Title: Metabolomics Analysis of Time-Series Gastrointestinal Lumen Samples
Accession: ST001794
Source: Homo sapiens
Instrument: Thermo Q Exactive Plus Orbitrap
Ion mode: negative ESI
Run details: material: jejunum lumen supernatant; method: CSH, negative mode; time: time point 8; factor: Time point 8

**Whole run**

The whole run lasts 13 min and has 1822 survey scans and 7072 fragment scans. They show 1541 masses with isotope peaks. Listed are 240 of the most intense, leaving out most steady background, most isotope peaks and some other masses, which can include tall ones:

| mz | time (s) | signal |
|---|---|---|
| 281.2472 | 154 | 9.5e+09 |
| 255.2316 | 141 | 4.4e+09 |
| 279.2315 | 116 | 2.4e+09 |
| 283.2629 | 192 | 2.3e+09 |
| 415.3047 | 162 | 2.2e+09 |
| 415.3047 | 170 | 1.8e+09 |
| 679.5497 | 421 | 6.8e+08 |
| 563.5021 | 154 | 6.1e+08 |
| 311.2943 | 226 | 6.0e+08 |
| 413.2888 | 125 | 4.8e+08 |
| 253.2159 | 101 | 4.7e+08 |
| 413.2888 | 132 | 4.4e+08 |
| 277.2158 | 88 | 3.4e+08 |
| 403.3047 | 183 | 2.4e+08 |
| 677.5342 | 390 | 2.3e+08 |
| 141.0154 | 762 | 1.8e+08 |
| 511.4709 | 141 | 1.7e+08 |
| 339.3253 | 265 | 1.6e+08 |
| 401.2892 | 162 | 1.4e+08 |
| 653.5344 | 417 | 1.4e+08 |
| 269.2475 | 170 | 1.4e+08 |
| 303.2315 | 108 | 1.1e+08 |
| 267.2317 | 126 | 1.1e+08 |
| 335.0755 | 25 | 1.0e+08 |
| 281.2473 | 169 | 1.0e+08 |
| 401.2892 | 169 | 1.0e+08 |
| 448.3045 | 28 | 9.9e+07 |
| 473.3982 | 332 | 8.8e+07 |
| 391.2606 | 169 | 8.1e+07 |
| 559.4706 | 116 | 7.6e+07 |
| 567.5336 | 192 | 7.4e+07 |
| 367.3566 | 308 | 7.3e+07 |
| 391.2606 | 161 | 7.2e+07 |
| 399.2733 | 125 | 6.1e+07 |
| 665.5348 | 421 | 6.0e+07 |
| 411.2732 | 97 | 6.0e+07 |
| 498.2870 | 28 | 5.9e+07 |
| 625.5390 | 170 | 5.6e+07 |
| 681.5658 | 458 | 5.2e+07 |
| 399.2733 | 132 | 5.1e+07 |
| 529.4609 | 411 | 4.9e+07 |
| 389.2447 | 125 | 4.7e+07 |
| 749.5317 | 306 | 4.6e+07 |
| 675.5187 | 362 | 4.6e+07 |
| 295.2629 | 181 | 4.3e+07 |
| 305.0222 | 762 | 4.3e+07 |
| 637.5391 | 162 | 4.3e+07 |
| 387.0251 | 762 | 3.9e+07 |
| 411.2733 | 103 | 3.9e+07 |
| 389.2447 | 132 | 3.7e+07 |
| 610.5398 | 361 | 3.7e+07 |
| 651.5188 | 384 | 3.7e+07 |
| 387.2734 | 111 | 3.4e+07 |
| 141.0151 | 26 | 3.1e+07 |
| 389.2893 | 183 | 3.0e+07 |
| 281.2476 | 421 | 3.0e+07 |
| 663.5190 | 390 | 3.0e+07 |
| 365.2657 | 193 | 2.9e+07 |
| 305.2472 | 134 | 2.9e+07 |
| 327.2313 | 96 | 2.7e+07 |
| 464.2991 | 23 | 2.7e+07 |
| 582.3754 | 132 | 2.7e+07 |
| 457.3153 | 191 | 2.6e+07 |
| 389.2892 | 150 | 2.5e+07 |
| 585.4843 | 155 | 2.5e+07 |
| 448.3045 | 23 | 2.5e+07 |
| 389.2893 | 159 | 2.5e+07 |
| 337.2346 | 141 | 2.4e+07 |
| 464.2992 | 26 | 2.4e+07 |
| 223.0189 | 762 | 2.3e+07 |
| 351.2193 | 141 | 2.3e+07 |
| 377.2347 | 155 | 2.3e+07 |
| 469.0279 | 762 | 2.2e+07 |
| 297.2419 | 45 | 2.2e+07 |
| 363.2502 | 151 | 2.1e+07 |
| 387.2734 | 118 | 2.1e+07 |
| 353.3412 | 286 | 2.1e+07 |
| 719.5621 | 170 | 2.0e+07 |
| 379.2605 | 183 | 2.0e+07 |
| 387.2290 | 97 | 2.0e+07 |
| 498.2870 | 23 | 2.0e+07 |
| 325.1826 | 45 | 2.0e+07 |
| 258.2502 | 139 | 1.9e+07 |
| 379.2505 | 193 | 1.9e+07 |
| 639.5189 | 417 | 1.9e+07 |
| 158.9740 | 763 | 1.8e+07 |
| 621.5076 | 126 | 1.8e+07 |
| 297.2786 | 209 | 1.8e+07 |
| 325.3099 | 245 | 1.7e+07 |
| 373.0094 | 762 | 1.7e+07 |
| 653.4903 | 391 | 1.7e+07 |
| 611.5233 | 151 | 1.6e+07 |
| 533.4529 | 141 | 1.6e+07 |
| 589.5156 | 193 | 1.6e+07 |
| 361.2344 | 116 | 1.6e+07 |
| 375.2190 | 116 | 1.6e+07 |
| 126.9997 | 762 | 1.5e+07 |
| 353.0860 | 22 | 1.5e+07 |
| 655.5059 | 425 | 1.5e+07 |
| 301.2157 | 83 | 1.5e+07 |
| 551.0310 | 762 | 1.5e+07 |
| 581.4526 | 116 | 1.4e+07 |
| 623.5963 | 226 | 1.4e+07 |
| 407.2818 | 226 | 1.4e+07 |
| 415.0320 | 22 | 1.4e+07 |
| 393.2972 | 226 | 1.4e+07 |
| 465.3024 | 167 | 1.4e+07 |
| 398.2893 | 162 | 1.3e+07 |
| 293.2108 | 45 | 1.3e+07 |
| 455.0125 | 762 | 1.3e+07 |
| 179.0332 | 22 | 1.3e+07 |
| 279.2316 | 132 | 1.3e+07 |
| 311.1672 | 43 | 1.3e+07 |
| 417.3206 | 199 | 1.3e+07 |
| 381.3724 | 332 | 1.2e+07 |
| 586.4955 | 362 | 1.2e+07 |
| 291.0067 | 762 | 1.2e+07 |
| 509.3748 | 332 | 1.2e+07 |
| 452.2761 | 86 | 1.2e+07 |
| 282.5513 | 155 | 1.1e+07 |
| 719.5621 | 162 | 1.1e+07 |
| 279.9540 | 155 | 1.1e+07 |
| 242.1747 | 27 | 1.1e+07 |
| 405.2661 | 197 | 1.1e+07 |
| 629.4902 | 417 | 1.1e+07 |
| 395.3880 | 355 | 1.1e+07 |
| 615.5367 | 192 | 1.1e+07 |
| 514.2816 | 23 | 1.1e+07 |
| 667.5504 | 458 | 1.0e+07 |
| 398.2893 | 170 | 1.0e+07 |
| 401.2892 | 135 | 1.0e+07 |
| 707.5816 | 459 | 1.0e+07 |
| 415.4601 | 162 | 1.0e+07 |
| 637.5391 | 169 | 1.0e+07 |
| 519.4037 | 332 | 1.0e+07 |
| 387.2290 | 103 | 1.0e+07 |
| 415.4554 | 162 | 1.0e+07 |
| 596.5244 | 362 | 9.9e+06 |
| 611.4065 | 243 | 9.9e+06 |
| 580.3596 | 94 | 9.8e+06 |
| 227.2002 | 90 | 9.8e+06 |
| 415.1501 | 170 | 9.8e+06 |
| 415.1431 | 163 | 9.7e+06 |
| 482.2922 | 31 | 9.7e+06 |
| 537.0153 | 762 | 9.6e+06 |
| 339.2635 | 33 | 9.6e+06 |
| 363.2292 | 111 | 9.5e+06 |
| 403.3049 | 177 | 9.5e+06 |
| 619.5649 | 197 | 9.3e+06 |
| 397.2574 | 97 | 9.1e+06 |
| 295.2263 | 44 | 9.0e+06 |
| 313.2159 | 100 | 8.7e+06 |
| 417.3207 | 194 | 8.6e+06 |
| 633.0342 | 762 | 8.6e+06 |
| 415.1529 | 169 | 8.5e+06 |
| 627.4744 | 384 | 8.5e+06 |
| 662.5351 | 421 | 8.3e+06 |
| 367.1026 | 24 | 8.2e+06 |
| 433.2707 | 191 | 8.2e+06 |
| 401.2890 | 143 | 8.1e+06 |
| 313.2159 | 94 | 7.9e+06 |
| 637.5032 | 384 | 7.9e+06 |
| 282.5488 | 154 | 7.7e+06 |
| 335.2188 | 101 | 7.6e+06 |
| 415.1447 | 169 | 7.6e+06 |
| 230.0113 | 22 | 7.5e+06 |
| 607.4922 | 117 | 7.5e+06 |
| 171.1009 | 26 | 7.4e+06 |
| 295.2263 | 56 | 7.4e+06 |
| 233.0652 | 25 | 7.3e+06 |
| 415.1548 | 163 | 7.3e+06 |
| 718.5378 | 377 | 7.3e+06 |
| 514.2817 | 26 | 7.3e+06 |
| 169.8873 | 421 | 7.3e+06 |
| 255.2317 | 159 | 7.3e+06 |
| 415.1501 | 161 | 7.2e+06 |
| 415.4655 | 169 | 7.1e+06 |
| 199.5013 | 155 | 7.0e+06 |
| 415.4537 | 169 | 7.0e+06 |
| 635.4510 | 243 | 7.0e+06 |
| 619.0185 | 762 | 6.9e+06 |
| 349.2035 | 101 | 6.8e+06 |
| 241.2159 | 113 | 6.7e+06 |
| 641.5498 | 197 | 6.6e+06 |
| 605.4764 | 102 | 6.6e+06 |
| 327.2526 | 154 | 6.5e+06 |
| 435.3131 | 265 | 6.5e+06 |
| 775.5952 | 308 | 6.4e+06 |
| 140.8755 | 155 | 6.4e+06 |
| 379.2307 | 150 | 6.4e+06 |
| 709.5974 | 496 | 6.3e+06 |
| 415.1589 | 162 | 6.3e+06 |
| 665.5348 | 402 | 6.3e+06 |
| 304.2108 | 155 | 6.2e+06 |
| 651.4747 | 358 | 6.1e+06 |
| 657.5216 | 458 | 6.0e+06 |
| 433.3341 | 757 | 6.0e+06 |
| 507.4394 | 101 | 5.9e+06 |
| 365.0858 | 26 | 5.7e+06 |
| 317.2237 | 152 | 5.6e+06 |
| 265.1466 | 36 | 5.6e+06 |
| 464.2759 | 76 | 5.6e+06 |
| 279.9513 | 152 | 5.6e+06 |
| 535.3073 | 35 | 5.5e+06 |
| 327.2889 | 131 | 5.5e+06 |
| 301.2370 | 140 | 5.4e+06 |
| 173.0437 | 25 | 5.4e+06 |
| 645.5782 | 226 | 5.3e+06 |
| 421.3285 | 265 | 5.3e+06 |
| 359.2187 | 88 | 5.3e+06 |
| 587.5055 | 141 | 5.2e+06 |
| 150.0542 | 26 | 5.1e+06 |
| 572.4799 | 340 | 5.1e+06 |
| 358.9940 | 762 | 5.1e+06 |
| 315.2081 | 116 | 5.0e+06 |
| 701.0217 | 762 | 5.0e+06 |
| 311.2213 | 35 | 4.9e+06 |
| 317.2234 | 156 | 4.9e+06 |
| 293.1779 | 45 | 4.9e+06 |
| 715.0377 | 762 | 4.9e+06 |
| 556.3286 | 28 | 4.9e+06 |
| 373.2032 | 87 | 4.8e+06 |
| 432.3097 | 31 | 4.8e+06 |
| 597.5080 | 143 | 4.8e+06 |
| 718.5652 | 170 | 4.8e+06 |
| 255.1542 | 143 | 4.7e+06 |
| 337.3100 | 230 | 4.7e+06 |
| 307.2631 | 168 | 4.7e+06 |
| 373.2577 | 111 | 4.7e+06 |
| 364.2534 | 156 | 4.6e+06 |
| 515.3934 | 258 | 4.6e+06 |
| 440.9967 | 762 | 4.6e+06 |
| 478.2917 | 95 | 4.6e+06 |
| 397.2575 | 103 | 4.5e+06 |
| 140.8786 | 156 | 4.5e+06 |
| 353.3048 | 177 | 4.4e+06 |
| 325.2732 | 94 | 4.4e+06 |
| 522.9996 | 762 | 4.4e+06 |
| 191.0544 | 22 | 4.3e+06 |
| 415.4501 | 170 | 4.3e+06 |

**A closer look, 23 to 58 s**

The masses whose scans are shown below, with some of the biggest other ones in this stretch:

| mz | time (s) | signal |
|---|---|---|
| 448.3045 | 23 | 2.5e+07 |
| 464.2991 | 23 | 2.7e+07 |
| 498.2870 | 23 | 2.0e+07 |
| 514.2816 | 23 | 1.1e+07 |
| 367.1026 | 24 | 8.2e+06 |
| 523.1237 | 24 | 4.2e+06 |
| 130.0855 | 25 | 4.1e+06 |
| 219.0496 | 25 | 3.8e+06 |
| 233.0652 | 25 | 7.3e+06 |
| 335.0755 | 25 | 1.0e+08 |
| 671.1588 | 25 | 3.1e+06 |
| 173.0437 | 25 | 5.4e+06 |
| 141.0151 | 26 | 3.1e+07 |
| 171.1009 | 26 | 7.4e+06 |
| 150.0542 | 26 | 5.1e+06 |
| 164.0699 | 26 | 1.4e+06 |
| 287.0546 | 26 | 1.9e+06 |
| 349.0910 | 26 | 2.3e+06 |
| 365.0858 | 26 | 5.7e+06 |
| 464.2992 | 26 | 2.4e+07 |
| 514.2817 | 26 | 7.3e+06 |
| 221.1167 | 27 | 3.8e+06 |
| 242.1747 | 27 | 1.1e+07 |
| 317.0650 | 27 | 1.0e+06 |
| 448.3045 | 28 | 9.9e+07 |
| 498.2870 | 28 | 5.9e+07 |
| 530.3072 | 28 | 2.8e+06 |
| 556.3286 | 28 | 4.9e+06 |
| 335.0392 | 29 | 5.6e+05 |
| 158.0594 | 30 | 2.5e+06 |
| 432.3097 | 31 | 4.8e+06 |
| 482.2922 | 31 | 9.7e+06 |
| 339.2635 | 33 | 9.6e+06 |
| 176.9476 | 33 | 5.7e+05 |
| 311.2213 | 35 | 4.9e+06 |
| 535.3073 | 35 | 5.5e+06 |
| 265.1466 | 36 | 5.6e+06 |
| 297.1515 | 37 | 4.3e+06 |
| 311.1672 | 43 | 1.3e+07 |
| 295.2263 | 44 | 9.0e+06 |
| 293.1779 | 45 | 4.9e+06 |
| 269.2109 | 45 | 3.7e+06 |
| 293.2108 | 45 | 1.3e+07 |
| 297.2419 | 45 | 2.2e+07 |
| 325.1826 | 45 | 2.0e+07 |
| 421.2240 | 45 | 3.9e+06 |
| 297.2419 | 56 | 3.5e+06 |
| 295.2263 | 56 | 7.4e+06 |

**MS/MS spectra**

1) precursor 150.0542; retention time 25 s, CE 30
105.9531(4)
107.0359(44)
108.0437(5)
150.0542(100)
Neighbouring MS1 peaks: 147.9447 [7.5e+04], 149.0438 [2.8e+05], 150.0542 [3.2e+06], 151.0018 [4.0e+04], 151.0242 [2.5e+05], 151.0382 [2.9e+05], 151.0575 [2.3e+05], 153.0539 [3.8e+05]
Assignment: [M-H]- of C8H9NO2, probably Acetaminophen, CC(=O)Nc1ccc(O)cc1. A better scan would help confirm this.
Chance of each structure for C8H9NO2 [M-H]-:
Acetaminophen, CC(=O)Nc1ccc(O)cc1 79%
5-(2-oxopropyl)-1H-pyridin-2-one, CC(=O)Cc1ccc(=O)[nH]c1 4%
something else 17%
Assigned peaks:
107.0359 C6H5NO-•
108.0437 C6H6NO- loss of C2H2O
150.0542 C8H8NO2- (precursor)

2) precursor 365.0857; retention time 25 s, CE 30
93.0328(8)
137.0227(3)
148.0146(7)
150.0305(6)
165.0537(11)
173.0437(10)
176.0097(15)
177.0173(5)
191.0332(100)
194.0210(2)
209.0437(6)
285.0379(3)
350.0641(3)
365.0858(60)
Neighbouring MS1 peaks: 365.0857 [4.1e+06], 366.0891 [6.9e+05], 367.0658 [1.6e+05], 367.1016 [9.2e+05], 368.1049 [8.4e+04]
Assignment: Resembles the [M-H-H2O]- spectrum of 3-O-Feruloylquinic acid (COc1cc(C=CC(=O)OC2CC(O)(C(=O)O)CC(O)C2O)ccc1O, m/z 349.0929); the precursor differs by +O. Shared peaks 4, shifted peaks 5. Ion formula C17H17O9-. Reads as an extra oxygen (hydroxylated or oxidized form).
Assigned peaks:
93.0328 C6H5O-
137.0227 C7H5O3-
165.0537 C9H9O3-
173.0437 C7H9O5-
191.0332 C10H7O4-
209.0437 C10H9O5-
365.0858 C17H17O9- (precursor)

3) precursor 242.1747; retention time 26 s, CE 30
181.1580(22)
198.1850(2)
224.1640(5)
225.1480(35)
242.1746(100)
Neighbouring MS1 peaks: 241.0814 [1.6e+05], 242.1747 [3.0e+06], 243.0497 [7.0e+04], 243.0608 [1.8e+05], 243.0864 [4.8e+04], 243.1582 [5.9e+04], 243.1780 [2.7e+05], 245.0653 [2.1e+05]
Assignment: Ion C13H24NO3-, likely [M-H]- of C13H25NO3; structure open. Likely class: Fatty Acyls.
Chance of each structure for C13H25NO3 [M-H]-:
13-amino-13-oxotridecanoic acid, NC(=O)CCCCCCCCCCCC(=O)O (in silico) 17%
something else 83%
Assigned peaks:
181.1580 C12H21O- loss of CH3NO2
198.1850 C12H24NO- loss of CO2
224.1640 C13H22NO2- loss of H2O
225.1480 C13H21O3- loss of NH3
242.1746 C13H24NO3- (precursor)

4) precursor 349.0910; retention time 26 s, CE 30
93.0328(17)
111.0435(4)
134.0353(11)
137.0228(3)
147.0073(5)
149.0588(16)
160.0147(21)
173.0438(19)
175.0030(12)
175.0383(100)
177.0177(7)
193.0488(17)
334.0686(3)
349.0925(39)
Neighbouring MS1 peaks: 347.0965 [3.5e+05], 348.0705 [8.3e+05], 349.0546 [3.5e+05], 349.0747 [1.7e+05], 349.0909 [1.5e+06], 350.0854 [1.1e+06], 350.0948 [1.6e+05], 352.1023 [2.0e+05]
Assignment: Ion C17H17O8-, likely [M-H]- of C17H18O8; structure open. Likely class: Cinnamic acids and derivatives.
Assigned peaks:
93.0328 C6H5O-
134.0353 C8H6O2-•
149.0588 C9H9O2-
173.0438 C7H9O5-
175.0383 C10H7O3-
177.0177 C9H5O4-
193.0488 C10H9O4-
349.0925 C17H17O8- (precursor)

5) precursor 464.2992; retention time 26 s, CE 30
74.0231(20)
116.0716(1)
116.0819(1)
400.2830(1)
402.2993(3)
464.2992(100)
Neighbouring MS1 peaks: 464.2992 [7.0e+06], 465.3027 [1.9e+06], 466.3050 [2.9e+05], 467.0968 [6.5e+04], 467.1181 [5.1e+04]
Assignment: Ion C26H42NO6-, likely [M-H]- of C26H43NO6; structure open. Likely class: Steroids and steroid derivatives.
Chance of each structure for C26H43NO6 [M-H]-:
glycohyocholic acid, CC(CCC(=O)NCC(=O)O)C1CCC2C3C(O)C(O)C4CC(O)CCC4(C)C3CCC12C 16%
glycocholic acid, CC(CCC(=O)NCC(=O)O)C1CCC2C3C(O)CC4CC(O)CCC4(C)C3CC(O)C12C 15%
CC(CCC(=O)NCC(=O)O)C1CCC2C3(O)CCC4CC(O)CCC4(C)C3CC(O)C12C 3%
something else 66%
Assigned peaks:
74.0231 C2H4NO2-
116.0716 C5H10NO2-
402.2993 C25H40NO3- loss of CH2O3
464.2992 C26H42NO6- (precursor)

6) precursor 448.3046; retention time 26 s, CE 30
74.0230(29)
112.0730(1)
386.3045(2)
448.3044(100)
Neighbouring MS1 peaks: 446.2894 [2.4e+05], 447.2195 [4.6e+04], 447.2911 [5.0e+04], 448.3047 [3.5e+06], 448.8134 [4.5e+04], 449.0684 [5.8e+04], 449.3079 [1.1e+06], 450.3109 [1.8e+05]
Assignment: [M-H]- of C26H43NO5: Glycoursodeoxycholic acid, CC(CCC(=O)NCC(=O)O)C1CCC2C3C(O)CC4CC(O)CCC4(C)C3CCC12C, or an isomer much like it. Likely class: Steroids and steroid derivatives.
Assigned peaks:
74.0230 C2H4NO2-
386.3045 C25H40NO2- loss of CH2O3
448.3044 C26H42NO5- (precursor)

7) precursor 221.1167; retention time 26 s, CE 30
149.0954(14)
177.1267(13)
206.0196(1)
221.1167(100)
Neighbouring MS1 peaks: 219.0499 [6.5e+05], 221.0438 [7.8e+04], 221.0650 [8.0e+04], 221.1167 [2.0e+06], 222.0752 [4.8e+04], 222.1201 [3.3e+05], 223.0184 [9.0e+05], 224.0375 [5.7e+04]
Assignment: Ion C13H17O3-, likely [M-H]- of C13H18O3; structure open.
Chance of each structure for C13H18O3 [M-H]-:
2-Hydroxyibuprofen, CC(C(=O)O)c1ccc(CC(C)(C)O)cc1 32%
something else 68%
Assigned peaks:
149.0954 C10H13O- loss of C3H4O2
177.1267 C12H17O- loss of CO2
221.1167 C13H17O3- (precursor)

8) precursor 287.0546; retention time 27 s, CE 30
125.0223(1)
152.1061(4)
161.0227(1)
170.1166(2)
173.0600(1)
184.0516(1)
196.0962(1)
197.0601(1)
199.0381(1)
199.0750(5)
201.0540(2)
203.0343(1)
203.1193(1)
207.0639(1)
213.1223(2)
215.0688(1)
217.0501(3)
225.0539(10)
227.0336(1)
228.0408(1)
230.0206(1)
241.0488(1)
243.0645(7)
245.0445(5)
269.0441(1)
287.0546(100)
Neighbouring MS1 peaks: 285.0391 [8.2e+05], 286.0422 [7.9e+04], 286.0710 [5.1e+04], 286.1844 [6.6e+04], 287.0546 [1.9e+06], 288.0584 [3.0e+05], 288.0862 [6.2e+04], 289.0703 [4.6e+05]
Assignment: Composition C15H11O6-; not identified further.
Assigned peaks:
161.0227 C9H5O3-
173.0600 C11H9O2-
197.0601 C13H9O2- loss of C2H2O4
199.0381 C12H7O3- loss of C3H4O3
199.0750 C13H11O2- loss of C2O4
201.0540 C12H9O3- loss of C3H2O3
203.0343 C11H7O4- loss of C4H4O2
215.0688 C13H11O3- loss of C2O3
217.0501 C12H9O4- loss of C3H2O2
225.0539 C14H9O3- loss of CH2O3
227.0336 C13H7O4- loss of C2H4O2
241.0488 C14H9O4- loss of CH2O2
243.0645 C14H11O4- loss of CO2
245.0445 C13H9O5- loss of C2H2O
269.0441 C15H9O5- loss of H2O
287.0546 C15H11O6- (precursor)

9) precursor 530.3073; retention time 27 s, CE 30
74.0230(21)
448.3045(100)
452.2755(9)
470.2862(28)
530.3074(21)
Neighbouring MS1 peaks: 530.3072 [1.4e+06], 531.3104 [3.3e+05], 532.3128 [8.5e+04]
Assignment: Appears at about the same time as scan 6, and the two masses fit one molecule, C26H43NO5, as [M-H]- there and [M-H+CH3COONa]- here. From this scan alone: Ranked ion formulas (unconfirmed): C30H44NO7-, score 0.09. Mass differences fit C2H4O2 to 470.2862.

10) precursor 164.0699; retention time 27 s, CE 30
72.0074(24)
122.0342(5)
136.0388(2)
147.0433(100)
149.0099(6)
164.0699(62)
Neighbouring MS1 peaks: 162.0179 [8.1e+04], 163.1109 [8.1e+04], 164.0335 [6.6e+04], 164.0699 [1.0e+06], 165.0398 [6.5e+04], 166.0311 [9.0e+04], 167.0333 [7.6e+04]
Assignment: Phenylalanine, NC(Cc1ccccc1)C(=O)O; C9H11NO2, [M-H]-. No standard was run. Likely class: Carboxylic acids and derivatives.
Chance of each structure for C9H11NO2 [M-H]-:
Phenylalanine, NC(Cc1ccccc1)C(=O)O 97%
something else 3%
Assigned peaks:
147.0433 C9H7O2- loss of NH3
164.0699 C9H10NO2- (precursor)

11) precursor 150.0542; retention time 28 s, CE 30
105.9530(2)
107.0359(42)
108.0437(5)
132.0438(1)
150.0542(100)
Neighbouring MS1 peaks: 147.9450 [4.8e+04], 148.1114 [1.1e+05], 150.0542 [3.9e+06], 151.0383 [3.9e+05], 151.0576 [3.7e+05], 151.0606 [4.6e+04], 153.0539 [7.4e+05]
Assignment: [M-H]- of C8H9NO2, probably Acetaminophen, CC(=O)Nc1ccc(O)cc1. A better scan would help confirm this.
Chance of each structure for C8H9NO2 [M-H]-:
Acetaminophen, CC(=O)Nc1ccc(O)cc1 80%
5-(2-oxopropyl)-1H-pyridin-2-one, CC(=O)Cc1ccc(=O)[nH]c1 4%
something else 16%
Assigned peaks:
107.0359 C6H5NO-•
108.0437 C6H6NO- loss of C2H2O
150.0542 C8H8NO2- (precursor)

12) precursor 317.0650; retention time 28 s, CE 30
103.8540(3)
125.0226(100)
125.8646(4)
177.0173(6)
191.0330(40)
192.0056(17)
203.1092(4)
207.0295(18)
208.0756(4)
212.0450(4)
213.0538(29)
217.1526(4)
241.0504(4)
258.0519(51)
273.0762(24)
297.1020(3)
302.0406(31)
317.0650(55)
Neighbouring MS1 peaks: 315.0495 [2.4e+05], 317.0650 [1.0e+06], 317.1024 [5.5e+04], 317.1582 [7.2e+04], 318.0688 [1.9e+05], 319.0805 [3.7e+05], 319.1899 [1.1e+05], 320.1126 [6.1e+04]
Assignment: Ion C16H13O7-, likely [M-H]- of C16H14O7; structure open.
Chance of each structure for C16H14O7 [M-H]-:
Cc1cc(C2Oc3cc(O)cc(O)c3C(=O)C2O)cc(O)c1O 8%
Cc1c(O)cc(C2Oc3cc(O)cc(O)c3C(=O)C2O)cc1O 6%
COc1cc(C2CC(=O)c3c(O)cc(O)cc3O2)c(O)cc1O 4%
something else 82%
Assigned peaks:
125.0226 C6H5O3-
177.0173 C9H5O4-
191.0330 C10H7O4-
207.0295 C10H7O5-
213.0538 C13H9O3-
241.0504 C14H9O4- loss of C2H4O3
258.0519 C14H10O5-•
273.0762 C15H13O5- loss of CO2
302.0406 C15H10O7-•
317.0650 C16H13O7- (precursor)

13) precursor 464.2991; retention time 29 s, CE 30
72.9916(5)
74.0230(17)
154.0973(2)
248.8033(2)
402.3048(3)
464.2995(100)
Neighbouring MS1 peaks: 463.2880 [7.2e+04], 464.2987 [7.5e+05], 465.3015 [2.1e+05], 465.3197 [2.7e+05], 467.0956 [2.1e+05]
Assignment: Composition C26H42NO6-; not identified further. A better scan would help confirm this.

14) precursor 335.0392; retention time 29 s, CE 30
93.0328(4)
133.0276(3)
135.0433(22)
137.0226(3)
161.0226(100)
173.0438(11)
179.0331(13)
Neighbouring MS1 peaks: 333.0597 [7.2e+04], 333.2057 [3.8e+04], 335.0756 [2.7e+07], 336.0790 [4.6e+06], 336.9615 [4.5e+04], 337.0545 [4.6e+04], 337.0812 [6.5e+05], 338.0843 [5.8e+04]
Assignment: Best ion formula, uncertain: C15H11O9-. The spectrum may be mixed.
Assigned peaks:
135.0433 C8H7O2-
161.0226 C9H5O3-
179.0331 C9H7O4-

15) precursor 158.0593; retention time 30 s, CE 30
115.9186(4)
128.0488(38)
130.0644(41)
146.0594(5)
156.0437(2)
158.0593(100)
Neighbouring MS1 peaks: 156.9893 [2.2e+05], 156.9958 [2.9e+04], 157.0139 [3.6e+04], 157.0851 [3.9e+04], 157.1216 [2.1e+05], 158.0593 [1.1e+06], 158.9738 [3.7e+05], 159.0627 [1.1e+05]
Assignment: Indole-3-acetaldehyde, C10H9NO, [M-H]-, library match (level 2). SMILES O=CCc1c[nH]c2ccccc12.
Assigned peaks:
128.0488 C9H6N- loss of CH2O
130.0644 C9H8N- loss of CO
158.0593 C10H8NO- (precursor)

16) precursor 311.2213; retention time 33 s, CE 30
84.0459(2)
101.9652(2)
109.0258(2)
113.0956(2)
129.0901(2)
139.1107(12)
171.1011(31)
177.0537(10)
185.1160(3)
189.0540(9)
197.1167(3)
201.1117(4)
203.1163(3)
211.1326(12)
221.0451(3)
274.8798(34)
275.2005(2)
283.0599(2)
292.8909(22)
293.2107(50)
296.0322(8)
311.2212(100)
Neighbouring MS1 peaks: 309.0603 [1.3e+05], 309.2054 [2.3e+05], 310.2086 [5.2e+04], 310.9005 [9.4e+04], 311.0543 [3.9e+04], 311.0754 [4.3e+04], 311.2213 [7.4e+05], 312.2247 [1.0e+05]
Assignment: Ion C18H31O4-, likely [M-H]- of C18H32O4; structure open.

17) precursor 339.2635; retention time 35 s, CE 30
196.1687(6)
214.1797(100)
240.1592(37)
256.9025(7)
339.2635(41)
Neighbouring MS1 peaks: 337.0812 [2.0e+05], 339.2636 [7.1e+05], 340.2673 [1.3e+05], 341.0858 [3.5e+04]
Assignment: Likely CUDA (internal standard), O=C(O)CCCCCCCCCCCNC(=O)NC1CCCCC1 or a close isomer (C19H36N2O3, [M-H]-).
Assigned peaks:
196.1687 C12H22NO-
214.1797 C12H24NO2-
240.1592 C13H22NO3- loss of C6H13N
339.2635 C19H35N2O3- (precursor)

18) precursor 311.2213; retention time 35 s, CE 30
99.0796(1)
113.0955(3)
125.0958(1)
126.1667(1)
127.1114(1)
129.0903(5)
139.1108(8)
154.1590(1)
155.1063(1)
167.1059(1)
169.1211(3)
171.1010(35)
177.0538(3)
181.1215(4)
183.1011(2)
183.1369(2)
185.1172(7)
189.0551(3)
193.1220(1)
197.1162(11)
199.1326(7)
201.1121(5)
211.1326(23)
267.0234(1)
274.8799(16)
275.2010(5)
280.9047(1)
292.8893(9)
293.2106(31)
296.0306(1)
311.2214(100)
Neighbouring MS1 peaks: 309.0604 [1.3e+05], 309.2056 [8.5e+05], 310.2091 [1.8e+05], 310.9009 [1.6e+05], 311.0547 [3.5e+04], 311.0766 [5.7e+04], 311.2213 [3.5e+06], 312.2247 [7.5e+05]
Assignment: Ion C18H31O4-, likely [M-H]- of C18H32O4; structure open.
Chance of each structure for C18H32O4 [M-H]-:
CCCCCC1OC1CC1OC1CCCCCCCC(=O)O 8%
something else 92%
Assigned peaks:
113.0955 C7H13O-
129.0903 C7H13O2-
139.1108 C9H15O-
169.1211 C10H17O2-
171.1010 C9H15O3-
181.1215 C11H17O2-
183.1011 C10H15O3-
183.1369 C11H19O2-
185.1172 C10H17O3-
197.1162 C11H17O3-
199.1326 C11H19O3-
201.1121 C10H17O4-
211.1326 C12H19O3-
275.2010 C18H27O2- loss of 2 H2O
293.2106 C18H29O3- loss of H2O
311.2214 C18H31O4- (precursor)

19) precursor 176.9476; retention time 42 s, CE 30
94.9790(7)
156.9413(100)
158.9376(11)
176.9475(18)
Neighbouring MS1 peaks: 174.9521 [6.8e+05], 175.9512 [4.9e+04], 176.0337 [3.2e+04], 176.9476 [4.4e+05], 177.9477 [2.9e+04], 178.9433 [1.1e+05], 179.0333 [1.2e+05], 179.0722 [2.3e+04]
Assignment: Mass differences fit H2O to 158.9376, HF to 156.9413.

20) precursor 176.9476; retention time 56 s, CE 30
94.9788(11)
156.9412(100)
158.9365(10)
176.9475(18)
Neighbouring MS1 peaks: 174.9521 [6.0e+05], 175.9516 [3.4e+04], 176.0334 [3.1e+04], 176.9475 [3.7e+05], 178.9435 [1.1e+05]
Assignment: Mass differences fit H2O to 158.9365, HF to 156.9412.

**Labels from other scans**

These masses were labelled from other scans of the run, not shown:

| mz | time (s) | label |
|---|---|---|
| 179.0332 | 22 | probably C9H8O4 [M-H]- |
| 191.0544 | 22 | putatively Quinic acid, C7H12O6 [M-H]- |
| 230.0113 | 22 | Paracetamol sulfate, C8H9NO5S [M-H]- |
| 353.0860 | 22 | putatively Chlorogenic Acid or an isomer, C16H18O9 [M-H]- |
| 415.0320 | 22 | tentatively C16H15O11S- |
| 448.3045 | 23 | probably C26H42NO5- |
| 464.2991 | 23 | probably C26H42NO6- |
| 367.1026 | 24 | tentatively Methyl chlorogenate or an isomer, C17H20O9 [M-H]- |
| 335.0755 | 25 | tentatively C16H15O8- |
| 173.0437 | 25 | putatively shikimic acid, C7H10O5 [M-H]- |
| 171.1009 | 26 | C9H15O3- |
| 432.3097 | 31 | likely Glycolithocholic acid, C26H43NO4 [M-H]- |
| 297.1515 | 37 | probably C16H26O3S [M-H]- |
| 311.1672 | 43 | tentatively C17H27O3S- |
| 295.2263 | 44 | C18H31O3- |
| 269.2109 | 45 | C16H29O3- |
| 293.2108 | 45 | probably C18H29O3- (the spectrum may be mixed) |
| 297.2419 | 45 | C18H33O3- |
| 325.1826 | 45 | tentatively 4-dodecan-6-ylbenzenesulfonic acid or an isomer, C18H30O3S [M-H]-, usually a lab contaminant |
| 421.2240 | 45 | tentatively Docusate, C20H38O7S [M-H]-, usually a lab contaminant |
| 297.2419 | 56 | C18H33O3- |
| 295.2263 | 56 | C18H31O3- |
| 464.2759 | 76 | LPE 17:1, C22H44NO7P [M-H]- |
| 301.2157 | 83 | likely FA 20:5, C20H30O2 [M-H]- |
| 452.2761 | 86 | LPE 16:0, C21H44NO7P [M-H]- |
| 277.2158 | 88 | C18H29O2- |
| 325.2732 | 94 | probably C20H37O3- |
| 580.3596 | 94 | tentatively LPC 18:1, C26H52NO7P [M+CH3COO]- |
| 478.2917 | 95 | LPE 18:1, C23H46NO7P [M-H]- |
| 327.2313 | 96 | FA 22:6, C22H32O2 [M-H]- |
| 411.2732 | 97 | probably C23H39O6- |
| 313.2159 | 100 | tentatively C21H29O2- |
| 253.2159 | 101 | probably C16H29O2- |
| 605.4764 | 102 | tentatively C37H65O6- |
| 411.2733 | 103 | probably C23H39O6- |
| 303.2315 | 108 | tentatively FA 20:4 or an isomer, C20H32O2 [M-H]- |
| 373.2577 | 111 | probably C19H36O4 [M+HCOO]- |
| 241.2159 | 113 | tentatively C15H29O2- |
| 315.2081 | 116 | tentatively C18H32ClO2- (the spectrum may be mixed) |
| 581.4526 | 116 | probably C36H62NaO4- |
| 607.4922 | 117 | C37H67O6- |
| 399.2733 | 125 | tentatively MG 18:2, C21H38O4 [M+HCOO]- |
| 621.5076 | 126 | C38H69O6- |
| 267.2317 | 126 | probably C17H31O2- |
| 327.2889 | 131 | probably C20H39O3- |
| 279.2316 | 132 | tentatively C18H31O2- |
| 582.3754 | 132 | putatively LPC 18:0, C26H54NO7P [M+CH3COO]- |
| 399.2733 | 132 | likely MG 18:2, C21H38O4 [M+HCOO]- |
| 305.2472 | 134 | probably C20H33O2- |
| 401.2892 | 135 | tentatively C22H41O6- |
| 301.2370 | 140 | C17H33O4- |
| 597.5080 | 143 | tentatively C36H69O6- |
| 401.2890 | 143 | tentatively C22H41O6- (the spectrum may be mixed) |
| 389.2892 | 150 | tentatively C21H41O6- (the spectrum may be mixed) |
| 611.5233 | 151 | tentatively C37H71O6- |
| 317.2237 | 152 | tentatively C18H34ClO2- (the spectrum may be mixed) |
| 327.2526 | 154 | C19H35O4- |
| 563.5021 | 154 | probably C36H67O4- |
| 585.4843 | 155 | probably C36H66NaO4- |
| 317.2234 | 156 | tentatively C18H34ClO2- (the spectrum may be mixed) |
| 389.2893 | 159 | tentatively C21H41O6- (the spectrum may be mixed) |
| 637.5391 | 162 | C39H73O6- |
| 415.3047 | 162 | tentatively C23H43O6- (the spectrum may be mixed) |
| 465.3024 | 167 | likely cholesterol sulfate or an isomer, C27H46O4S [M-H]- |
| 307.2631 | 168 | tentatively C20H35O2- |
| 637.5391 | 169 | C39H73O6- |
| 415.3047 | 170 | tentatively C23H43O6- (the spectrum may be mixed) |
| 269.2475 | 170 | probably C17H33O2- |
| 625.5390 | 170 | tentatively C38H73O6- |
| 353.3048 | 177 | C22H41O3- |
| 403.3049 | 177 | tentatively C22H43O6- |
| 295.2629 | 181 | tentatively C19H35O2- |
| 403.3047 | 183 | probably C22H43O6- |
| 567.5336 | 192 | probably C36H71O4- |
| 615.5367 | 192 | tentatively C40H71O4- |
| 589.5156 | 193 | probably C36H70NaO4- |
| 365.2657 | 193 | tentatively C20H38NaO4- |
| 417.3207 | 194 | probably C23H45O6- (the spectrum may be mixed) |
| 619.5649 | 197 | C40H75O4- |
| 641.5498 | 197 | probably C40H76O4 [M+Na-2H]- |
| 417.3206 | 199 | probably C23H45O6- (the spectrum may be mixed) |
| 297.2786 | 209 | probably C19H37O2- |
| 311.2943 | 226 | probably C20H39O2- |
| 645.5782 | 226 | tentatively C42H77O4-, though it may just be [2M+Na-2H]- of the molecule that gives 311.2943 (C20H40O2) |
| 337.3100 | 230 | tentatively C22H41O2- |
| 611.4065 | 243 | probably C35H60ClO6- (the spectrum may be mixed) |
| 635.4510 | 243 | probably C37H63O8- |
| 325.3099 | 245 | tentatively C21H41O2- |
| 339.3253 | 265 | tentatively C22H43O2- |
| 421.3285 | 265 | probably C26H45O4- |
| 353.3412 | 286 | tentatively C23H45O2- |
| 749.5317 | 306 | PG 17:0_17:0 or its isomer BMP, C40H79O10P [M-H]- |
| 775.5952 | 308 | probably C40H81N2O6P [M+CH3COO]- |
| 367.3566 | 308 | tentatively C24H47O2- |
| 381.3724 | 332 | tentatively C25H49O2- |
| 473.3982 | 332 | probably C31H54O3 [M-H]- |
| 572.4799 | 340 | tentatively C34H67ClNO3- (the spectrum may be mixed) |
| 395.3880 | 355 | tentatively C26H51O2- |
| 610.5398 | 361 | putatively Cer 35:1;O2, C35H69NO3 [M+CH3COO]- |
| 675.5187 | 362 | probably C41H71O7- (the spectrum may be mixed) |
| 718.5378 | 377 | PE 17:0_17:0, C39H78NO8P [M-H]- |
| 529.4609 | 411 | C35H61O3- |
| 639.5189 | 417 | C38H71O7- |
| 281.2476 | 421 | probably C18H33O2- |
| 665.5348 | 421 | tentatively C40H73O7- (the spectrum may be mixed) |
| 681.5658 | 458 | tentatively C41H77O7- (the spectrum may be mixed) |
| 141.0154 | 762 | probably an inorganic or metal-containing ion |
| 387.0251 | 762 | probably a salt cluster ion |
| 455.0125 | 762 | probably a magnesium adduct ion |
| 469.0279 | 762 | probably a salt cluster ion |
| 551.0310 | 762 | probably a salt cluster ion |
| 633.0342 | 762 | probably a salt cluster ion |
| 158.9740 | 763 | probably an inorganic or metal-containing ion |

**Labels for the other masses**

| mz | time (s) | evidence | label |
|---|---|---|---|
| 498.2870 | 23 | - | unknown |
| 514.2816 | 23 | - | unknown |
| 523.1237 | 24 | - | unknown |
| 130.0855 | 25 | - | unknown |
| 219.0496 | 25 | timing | probably [M+HCOO]- of the molecule that gives 173.0437 (putatively shikimic acid) |
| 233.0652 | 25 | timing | probably [M+CH3COO]- of the molecule that gives 173.0437 (putatively shikimic acid) |
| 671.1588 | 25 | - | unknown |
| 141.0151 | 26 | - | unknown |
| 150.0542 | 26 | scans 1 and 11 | likely Acetaminophen, C8H9NO2 [M-H]- |
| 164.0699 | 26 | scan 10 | Phenylalanine, C9H11NO2 [M-H]- |
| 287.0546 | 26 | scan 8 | C15H11O6- |
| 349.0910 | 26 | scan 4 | probably C17H18O8 [M-H]- |
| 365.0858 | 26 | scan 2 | C17H17O9- |
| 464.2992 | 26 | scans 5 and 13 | probably C26H43NO6 [M-H]- |
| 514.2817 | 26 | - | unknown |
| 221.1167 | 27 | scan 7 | probably C13H18O3 [M-H]- |
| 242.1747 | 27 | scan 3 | probably C13H25NO3 [M-H]- |
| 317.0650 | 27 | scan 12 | probably C16H14O7 [M-H]- |
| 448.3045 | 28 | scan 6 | Glycoursodeoxycholic acid or an isomer, C26H43NO5 [M-H]- |
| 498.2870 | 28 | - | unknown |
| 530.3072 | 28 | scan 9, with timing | probably [M-H+CH3COONa]- of the molecule that gives 448.3045 (Glycoursodeoxycholic acid or an isomer) |
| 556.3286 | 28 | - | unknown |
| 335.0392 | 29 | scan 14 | tentatively C15H11O9- (the spectrum may be mixed) |
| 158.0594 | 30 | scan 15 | putatively Indole-3-acetaldehyde, C10H9NO [M-H]- |
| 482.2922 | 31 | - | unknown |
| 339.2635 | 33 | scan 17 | likely CUDA (internal standard) or an isomer, C19H36N2O3 [M-H]-, often an added standard |
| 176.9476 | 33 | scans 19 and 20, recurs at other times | unknown (perhaps background, or a peak's tail) |
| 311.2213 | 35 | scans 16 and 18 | probably C18H32O4 [M-H]- |
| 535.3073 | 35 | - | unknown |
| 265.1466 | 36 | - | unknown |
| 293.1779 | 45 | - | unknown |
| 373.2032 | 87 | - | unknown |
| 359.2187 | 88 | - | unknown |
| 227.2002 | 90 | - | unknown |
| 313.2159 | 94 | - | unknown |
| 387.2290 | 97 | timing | probably [M+Cl]- of the molecule that gives 411.2732 (C21H36O4) |
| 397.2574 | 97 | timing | probably [M+HCOO]- of the molecule that gives 411.2732 (C21H36O4) |
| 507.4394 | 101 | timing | probably [2M-H]- of the molecule that gives 253.2159 (C16H30O2) |
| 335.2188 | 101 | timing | probably [M-H+CH3COONa]- of the molecule that gives 253.2159 (C16H30O2) |
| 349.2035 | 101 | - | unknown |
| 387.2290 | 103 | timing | probably [M+Cl]- of the molecule that gives 411.2733 (C21H36O4) |
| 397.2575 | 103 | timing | probably [M+HCOO]- of the molecule that gives 411.2733 (C21H36O4) |
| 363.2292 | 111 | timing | probably [M+Cl]- of the molecule that gives 373.2577 (C19H36O4) |
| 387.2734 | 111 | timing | probably [M+CH3COO]- of the molecule that gives 373.2577 (C19H36O4) |
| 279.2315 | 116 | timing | probably [M-H]- of the molecule that gives 315.2081 (tentatively C18H32O2) |
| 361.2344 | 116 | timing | probably [M-H+CH3COONa]- of the molecule that gives 315.2081 (tentatively C18H32O2) |
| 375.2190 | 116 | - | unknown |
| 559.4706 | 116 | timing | probably [2M-H]- of the molecule that gives 315.2081 (tentatively C18H32O2) |
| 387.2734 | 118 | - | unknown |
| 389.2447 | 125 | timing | probably [M+Cl]- of the molecule that gives 399.2733 (tentatively MG 18:2) |
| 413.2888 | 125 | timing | probably [M+CH3COO]- of the molecule that gives 399.2733 (tentatively MG 18:2) |
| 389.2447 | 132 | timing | probably [M+Cl]- of the molecule that gives 399.2733 (likely MG 18:2) |
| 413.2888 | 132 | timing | probably [M+CH3COO]- of the molecule that gives 399.2733 (likely MG 18:2) |
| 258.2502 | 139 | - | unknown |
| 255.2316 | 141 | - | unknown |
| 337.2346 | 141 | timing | probably [M-H+CH3COONa]- of the molecule that gives 301.2370 (C16H32O2) |
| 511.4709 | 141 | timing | probably [2M-H]- of the molecule that gives 301.2370 (C16H32O2) |
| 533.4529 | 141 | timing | probably [2M+Na-2H]- of the molecule that gives 301.2370 (C16H32O2) |
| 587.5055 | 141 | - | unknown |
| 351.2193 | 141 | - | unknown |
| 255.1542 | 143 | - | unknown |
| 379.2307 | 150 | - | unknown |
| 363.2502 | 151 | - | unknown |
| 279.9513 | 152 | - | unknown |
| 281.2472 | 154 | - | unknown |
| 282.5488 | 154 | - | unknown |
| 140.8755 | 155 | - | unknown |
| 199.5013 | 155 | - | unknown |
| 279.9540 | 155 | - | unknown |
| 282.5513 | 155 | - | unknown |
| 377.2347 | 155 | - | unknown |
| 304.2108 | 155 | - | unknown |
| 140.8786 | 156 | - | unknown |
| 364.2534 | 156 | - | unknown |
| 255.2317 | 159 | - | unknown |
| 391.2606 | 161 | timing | probably [M+Cl]- of the molecule that gives 415.3047 (tentatively C21H40O4) |
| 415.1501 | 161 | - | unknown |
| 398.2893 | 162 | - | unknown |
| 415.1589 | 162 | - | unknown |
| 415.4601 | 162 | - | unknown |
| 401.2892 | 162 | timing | probably [M+HCOO]- of the molecule that gives 415.3047 (tentatively C21H40O4) |
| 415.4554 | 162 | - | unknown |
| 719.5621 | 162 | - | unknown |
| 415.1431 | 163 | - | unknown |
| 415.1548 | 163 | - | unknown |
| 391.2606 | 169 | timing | probably [M+Cl]- of the molecule that gives 415.3047 (tentatively C21H40O4) |
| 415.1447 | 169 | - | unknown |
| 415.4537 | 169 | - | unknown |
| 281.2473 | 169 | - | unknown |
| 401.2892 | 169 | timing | probably [M+HCOO]- of the molecule that gives 415.3047 (tentatively C21H40O4) |
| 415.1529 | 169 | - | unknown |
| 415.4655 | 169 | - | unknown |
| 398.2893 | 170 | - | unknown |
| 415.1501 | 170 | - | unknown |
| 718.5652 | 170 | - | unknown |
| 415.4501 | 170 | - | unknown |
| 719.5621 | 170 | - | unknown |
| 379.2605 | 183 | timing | probably [M+Cl]- of the molecule that gives 403.3047 (C20H40O4) |
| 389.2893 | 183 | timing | probably [M+HCOO]- of the molecule that gives 403.3047 (C20H40O4) |
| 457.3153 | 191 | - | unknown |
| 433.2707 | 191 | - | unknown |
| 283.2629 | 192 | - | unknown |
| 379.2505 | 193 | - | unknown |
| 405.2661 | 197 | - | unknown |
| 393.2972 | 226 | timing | probably [M-H+CH3COONa]- of the molecule that gives 311.2943 (C20H40O2) |
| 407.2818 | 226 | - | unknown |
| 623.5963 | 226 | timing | probably [2M-H]- of the molecule that gives 311.2943 (C20H40O2) |
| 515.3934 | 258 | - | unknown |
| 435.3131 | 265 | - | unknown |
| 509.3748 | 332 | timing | probably [M+Cl]- of the molecule that gives 473.3982 (C31H54O3) |
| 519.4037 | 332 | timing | probably [M+HCOO]- of the molecule that gives 473.3982 (C31H54O3) |
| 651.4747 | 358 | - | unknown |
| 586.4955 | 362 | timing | probably [M+Cl]- of the molecule that gives 610.5398 (putatively Cer 35:1;O2) |
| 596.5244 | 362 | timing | probably [M+HCOO]- of the molecule that gives 610.5398 (putatively Cer 35:1;O2) |
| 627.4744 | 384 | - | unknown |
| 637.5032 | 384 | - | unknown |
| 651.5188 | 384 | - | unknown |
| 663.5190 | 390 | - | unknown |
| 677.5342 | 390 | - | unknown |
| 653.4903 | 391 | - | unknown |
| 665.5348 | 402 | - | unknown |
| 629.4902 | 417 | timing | probably [M+Cl]- of the molecule that gives 639.5189 (C37H70O5) |
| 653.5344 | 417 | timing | probably [M+CH3COO]- of the molecule that gives 639.5189 (C37H70O5) |
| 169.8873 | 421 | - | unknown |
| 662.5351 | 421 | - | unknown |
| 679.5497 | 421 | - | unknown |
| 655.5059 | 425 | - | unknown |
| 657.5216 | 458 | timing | probably [M+Cl]- of the molecule that gives 681.5658 (tentatively C39H74O5) |
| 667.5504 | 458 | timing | probably [M+HCOO]- of the molecule that gives 681.5658 (tentatively C39H74O5) |
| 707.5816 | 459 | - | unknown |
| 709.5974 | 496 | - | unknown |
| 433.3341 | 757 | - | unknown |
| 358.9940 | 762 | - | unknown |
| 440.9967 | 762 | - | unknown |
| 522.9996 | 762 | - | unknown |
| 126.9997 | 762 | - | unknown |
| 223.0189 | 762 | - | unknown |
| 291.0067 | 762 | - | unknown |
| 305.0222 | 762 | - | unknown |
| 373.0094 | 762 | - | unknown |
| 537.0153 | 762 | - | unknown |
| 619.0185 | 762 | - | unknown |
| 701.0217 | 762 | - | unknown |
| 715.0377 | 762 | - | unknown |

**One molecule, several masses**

- At 25 s, 3 masses probably come from one molecule, putatively shikimic acid (C7H10O5): 173.0437 [M-H]-, 219.0496 [M+HCOO]- and 233.0652 [M+CH3COO]-.
- At 28 s, 2 masses probably come from one molecule, Glycoursodeoxycholic acid or an isomer (C26H43NO5): 448.3045 [M-H]- and 530.3072 [M-H+CH3COONa]-.
- At 97 s, 3 masses probably come from one molecule, C21H36O4: 411.2732 [M+CH3COO]-, 397.2574 [M+HCOO]- and 387.2290 [M+Cl]-.
- At 101 s, 3 masses probably come from one molecule, C16H30O2: 253.2159 [M-H]-, 335.2188 [M-H+CH3COONa]- and 507.4394 [2M-H]-.
- At 103 s, 3 masses probably come from one molecule, C21H36O4: 411.2733 [M+CH3COO]-, 397.2575 [M+HCOO]- and 387.2290 [M+Cl]-.
- At 111 s, 3 masses probably come from one molecule, C19H36O4: 373.2577 [M+HCOO]-, 387.2734 [M+CH3COO]- and 363.2292 [M+Cl]-.
- At 116 s, 4 masses probably come from one molecule, C18H32O2: 315.2081 [M+Cl]-, 279.2315 [M-H]-, 361.2344 [M-H+CH3COONa]- and 559.4706 [2M-H]-.
- At 125 s, 3 masses probably come from one molecule, tentatively MG 18:2 (C21H38O4): 399.2733 [M+HCOO]-, 413.2888 [M+CH3COO]- and 389.2447 [M+Cl]-.
- At 132 s, 3 masses probably come from one molecule, likely MG 18:2 (C21H38O4): 399.2733 [M+HCOO]-, 413.2888 [M+CH3COO]- and 389.2447 [M+Cl]-.
- At 140 s, 4 masses probably come from one molecule, C16H32O2: 301.2370 [M+HCOO]-, 337.2346 [M-H+CH3COONa]-, 511.4709 [2M-H]- and 533.4529 [2M+Na-2H]-.
- At 162 s, 3 masses probably come from one molecule, C21H40O4: 415.3047 [M+CH3COO]-, 401.2892 [M+HCOO]- and 391.2606 [M+Cl]-.
- At 170 s, 3 masses probably come from one molecule, C21H40O4: 415.3047 [M+CH3COO]-, 401.2892 [M+HCOO]- and 391.2606 [M+Cl]-.
- At 183 s, 3 masses probably come from one molecule, C20H40O4: 403.3047 [M+CH3COO]-, 389.2893 [M+HCOO]- and 379.2605 [M+Cl]-.
- At 226 s, 3 masses probably come from one molecule, C20H40O2: 311.2943 [M-H]-, 393.2972 [M-H+CH3COONa]- and 623.5963 [2M-H]-.
- At 332 s, 3 masses probably come from one molecule, C31H54O3: 473.3982 [M-H]-, 519.4037 [M+HCOO]- and 509.3748 [M+Cl]-.
- At 361 s, 3 masses probably come from one molecule, putatively Cer 35:1;O2 (C35H69NO3): 610.5398 [M+CH3COO]-, 596.5244 [M+HCOO]- and 586.4955 [M+Cl]-.
- At 417 s, 3 masses probably come from one molecule, C37H70O5: 639.5189 [M+HCOO]-, 653.5344 [M+CH3COO]- and 629.4902 [M+Cl]-.
- At 458 s, 3 masses probably come from one molecule, C39H74O5: 681.5658 [M+CH3COO]-, 667.5504 [M+HCOO]- and 657.5216 [M+Cl]-.